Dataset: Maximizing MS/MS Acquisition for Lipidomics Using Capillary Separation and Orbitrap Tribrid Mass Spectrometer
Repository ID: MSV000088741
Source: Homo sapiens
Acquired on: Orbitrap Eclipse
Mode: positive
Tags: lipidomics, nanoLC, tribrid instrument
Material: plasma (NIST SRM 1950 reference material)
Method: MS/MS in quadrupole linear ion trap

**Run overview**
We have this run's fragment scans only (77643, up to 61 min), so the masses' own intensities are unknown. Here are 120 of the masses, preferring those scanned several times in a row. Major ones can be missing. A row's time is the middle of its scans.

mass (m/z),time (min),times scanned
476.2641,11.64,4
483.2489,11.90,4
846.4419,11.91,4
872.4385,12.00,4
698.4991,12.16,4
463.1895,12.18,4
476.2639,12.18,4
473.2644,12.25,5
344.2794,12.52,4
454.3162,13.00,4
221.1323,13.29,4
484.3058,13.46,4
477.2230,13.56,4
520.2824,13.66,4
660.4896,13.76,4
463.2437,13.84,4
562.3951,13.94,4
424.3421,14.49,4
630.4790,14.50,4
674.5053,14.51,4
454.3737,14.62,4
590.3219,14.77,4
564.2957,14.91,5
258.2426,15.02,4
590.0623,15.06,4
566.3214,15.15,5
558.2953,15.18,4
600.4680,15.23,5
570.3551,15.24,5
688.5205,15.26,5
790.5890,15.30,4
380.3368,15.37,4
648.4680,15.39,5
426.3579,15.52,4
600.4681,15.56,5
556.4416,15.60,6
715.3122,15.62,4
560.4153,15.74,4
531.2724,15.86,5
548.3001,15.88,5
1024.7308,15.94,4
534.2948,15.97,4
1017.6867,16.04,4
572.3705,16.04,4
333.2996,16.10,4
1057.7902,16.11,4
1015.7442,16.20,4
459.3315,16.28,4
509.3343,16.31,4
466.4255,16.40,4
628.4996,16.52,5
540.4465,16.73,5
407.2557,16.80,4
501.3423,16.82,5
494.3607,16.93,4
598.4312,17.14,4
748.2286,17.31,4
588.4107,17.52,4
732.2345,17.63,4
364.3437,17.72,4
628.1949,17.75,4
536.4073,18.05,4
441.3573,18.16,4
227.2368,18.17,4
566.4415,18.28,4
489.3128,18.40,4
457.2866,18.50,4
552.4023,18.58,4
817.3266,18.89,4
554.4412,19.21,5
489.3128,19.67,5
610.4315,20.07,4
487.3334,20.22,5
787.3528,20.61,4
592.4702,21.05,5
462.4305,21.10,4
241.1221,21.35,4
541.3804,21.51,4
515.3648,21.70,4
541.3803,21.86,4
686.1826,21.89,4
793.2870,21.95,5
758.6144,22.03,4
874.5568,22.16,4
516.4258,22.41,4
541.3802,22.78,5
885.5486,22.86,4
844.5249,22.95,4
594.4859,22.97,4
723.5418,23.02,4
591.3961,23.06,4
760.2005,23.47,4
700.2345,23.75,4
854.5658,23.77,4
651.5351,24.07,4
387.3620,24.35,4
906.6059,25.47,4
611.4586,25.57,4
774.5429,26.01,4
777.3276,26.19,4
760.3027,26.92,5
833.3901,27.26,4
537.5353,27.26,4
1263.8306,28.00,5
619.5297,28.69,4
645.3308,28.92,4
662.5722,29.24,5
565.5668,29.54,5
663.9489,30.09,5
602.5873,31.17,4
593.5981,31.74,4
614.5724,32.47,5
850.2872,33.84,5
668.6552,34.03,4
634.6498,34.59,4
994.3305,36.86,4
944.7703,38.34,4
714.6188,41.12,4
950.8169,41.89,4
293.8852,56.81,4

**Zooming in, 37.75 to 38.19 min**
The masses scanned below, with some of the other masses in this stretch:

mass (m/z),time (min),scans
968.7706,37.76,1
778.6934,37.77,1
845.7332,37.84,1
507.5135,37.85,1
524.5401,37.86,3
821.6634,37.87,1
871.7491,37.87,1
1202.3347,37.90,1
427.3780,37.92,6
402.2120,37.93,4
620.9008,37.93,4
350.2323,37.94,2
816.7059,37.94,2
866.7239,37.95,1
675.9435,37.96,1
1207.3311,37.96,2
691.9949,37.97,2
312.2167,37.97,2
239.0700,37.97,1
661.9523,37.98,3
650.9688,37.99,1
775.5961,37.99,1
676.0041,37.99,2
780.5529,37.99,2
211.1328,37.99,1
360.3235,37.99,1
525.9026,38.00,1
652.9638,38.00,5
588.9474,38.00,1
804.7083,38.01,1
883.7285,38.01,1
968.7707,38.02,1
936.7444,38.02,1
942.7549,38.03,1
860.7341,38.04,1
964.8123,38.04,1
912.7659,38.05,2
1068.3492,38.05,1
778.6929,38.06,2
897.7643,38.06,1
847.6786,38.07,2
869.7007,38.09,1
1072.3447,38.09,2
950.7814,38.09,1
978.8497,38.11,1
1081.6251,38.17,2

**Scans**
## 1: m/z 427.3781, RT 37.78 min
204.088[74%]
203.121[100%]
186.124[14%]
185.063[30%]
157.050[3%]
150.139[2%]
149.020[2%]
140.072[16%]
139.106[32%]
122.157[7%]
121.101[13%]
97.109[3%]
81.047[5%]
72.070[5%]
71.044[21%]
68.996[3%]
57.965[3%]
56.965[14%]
Composition C26H51O4+; not identified further. This scan alone may not settle the call. Much of the strong signal is not assigned to this ion.

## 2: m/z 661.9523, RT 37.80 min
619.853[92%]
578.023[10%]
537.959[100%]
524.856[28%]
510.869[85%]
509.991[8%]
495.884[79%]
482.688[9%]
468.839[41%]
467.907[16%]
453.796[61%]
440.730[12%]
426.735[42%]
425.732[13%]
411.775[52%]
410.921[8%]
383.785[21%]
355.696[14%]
Likely inorganic or metal-containing ion. (p = 0.65)

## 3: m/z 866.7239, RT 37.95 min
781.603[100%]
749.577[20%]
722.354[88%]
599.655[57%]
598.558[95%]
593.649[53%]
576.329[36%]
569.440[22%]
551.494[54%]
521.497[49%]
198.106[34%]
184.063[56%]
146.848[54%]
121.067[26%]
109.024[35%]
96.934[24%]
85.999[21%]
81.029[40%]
Best ion formula, uncertain: C55H96NO6+. Much of the strong signal is not assigned to this ion.

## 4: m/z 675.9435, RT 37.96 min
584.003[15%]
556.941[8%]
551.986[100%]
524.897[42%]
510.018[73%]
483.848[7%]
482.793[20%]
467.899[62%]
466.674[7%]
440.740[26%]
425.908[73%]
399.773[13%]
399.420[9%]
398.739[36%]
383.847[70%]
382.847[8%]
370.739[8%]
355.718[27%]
Likely inorganic or metal-containing ion. (p = 0.65)

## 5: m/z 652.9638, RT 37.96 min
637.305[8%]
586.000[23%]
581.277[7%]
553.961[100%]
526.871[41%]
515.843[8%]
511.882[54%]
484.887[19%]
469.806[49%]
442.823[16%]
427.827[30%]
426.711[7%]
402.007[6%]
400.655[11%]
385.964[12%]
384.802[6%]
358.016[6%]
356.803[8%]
Likely inorganic or metal-containing ion. (p = 0.65)

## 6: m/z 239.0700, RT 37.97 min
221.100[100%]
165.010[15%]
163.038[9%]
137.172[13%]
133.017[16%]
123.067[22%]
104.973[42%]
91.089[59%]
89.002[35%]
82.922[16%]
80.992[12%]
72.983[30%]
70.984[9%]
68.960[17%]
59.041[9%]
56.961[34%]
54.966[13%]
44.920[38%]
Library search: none. Formula: undetermined.

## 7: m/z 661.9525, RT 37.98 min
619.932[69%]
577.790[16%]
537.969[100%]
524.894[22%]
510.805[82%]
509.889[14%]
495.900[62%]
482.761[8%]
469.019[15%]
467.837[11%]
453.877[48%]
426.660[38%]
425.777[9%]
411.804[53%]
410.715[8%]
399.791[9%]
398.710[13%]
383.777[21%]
Likely inorganic or metal-containing ion. (p = 0.65)

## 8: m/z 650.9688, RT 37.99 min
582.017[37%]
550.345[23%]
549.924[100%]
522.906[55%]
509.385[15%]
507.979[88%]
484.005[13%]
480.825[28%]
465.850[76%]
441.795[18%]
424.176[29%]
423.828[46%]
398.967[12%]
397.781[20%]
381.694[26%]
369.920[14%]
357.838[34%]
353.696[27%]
Likely inorganic or metal-containing ion. (p = 0.65)

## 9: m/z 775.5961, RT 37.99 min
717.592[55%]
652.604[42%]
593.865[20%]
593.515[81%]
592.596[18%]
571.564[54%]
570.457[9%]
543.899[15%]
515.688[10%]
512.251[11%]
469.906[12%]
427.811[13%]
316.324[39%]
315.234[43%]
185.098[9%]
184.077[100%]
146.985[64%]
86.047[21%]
Best ion formula, uncertain: C42H84N2O8P+.

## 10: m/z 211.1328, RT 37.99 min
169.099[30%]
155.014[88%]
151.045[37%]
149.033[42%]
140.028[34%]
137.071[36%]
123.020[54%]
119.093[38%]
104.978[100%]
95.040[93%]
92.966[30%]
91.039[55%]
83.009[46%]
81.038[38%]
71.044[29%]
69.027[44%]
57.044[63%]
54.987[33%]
Best ion formula, uncertain: C12H19O3+. This spectrum alone may not be enough to confirm it.

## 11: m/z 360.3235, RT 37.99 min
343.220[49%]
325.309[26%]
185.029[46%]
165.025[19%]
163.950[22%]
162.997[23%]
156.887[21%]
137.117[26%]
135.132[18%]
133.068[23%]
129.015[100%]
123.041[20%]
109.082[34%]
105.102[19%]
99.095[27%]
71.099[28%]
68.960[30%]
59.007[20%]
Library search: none. Formula: undetermined.

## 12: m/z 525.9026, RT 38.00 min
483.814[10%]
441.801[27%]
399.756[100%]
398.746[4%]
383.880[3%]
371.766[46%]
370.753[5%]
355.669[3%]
Likely inorganic or metal-containing ion. (p = 0.65)

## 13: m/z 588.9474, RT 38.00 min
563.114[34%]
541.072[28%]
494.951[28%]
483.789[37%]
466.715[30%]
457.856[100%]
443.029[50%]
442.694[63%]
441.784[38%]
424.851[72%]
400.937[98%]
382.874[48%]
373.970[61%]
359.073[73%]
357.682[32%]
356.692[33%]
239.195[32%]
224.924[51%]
Likely inorganic or metal-containing ion. (p = 0.65)

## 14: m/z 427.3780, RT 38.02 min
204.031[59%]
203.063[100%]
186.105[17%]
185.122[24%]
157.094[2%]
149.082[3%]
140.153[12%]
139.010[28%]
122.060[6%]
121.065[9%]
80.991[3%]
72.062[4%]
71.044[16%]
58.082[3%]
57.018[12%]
Composition C26H51O4+; not identified further. This scan alone may not settle the call. Much of the strong signal is not assigned to this ion.

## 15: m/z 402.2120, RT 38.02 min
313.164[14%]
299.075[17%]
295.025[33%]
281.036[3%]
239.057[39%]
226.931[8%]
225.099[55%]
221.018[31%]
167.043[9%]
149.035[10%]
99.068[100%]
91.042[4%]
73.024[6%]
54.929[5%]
Likely siloxane background ion. This scan alone may not settle the call. (p = 0.93)

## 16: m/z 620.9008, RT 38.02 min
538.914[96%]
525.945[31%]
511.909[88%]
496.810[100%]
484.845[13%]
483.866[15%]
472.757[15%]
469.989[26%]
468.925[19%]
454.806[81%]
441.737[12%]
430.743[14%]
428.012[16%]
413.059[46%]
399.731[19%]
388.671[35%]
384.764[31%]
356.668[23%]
Likely inorganic or metal-containing ion. (p = 0.65)

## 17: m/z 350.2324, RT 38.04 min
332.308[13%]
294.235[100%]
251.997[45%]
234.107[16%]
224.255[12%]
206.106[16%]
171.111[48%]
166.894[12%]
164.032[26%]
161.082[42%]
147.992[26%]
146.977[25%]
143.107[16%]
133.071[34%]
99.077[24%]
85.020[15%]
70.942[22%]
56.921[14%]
Best ion formula, uncertain: C20H32NO4+. Much of the strong signal is not assigned to this ion.

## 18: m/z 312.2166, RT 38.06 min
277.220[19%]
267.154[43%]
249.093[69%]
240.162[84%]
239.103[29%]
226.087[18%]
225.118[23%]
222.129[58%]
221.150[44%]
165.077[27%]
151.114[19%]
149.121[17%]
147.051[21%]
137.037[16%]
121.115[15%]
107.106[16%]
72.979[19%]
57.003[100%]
Best ion formula, uncertain: C17H30NO4+. Another ion of the same compound would help confirm this. Much of the strong signal is not assigned to this ion.

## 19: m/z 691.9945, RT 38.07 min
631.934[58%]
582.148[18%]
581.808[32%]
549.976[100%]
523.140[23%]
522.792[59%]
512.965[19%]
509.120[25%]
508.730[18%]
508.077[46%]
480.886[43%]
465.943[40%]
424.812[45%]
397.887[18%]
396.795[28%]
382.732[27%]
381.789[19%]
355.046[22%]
Likely inorganic or metal-containing ion. (p = 0.65)

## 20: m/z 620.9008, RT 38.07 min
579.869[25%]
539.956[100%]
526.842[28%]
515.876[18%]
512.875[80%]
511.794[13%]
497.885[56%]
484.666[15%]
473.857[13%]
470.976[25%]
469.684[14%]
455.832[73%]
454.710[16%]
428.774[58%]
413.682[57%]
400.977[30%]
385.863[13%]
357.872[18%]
Likely inorganic or metal-containing ion. (p = 0.65)

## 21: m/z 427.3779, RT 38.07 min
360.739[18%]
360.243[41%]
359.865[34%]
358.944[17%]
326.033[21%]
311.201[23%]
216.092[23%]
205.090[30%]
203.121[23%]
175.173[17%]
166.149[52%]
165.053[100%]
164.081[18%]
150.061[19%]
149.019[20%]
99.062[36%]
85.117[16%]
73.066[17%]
Best ion formula, uncertain: C26H51O4+. This scan alone may not settle the call. Much of the strong signal is not assigned to this ion.

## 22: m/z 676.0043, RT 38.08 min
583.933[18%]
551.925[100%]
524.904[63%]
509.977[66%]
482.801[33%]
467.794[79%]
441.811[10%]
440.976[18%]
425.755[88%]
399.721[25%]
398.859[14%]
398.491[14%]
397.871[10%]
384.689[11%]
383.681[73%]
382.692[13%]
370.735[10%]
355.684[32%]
Likely inorganic or metal-containing ion. (p = 0.65)

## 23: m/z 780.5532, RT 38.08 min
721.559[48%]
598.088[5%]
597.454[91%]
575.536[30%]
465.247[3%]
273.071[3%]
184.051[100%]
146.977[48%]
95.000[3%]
Best ion formula, uncertain: C44H79NO8P+. (p = 0.53).
Annotated peaks: 575.536: C38H71O3+ | 597.454: C41H59NO2+•

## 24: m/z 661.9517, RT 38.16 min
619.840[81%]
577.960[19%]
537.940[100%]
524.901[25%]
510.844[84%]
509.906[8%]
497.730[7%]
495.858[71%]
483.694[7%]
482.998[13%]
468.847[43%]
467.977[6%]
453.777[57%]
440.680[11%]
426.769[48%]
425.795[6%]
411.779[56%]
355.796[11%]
Likely inorganic or metal-containing ion. (p = 0.65)

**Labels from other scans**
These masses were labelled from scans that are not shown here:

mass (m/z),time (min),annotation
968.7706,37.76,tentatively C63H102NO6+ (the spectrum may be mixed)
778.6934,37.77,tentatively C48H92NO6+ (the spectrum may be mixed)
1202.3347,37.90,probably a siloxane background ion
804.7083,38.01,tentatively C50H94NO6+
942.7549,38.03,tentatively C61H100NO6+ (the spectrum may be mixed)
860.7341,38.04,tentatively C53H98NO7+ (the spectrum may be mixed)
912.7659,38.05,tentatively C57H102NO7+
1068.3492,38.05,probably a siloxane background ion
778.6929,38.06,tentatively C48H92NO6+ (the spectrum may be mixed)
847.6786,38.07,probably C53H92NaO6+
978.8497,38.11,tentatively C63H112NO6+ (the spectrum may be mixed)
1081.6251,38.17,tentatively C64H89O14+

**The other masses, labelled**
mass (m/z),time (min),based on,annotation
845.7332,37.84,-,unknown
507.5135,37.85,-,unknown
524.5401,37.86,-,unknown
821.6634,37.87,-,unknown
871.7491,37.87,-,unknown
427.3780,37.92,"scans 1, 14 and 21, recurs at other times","probably C26H51O4+ (the spectrum may be mixed) (perhaps background, or a peak's tail)"
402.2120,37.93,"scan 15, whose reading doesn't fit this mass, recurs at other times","unknown (perhaps background, or a peak's tail)"
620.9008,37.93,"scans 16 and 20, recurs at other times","probably an inorganic or metal-containing ion (perhaps background, or a peak's tail)"
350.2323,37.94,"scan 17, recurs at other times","tentatively C20H32NO4+ (the spectrum may be mixed) (perhaps background, or a peak's tail)"
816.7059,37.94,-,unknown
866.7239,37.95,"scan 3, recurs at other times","tentatively C55H96NO6+ (the spectrum may be mixed) (perhaps background, or a peak's tail)"
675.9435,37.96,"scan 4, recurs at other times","probably an inorganic or metal-containing ion (perhaps background, or a peak's tail)"
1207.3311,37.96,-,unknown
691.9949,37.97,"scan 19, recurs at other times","probably an inorganic or metal-containing ion (perhaps background, or a peak's tail)"
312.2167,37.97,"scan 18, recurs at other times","tentatively C17H30NO4+ (the spectrum may be mixed) (perhaps background, or a peak's tail)"
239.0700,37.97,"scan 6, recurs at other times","unknown (perhaps background, or a peak's tail)"
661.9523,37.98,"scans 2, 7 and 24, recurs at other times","probably an inorganic or metal-containing ion (perhaps background, or a peak's tail)"
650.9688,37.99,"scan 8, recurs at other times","probably an inorganic or metal-containing ion (perhaps background, or a peak's tail)"
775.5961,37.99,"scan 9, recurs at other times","tentatively C42H84N2O8P+ (perhaps background, or a peak's tail)"
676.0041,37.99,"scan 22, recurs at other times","probably an inorganic or metal-containing ion (perhaps background, or a peak's tail)"
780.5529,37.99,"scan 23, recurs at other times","tentatively C44H79NO8P+ (perhaps background, or a peak's tail)"
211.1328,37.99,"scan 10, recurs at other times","tentatively C12H19O3+ (perhaps background, or a peak's tail)"
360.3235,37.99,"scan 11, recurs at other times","unknown (perhaps background, or a peak's tail)"
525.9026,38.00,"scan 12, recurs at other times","probably an inorganic or metal-containing ion (perhaps background, or a peak's tail)"
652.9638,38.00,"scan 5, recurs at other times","probably an inorganic or metal-containing ion (perhaps background, or a peak's tail)"
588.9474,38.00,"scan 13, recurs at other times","probably an inorganic or metal-containing ion (perhaps background, or a peak's tail)"
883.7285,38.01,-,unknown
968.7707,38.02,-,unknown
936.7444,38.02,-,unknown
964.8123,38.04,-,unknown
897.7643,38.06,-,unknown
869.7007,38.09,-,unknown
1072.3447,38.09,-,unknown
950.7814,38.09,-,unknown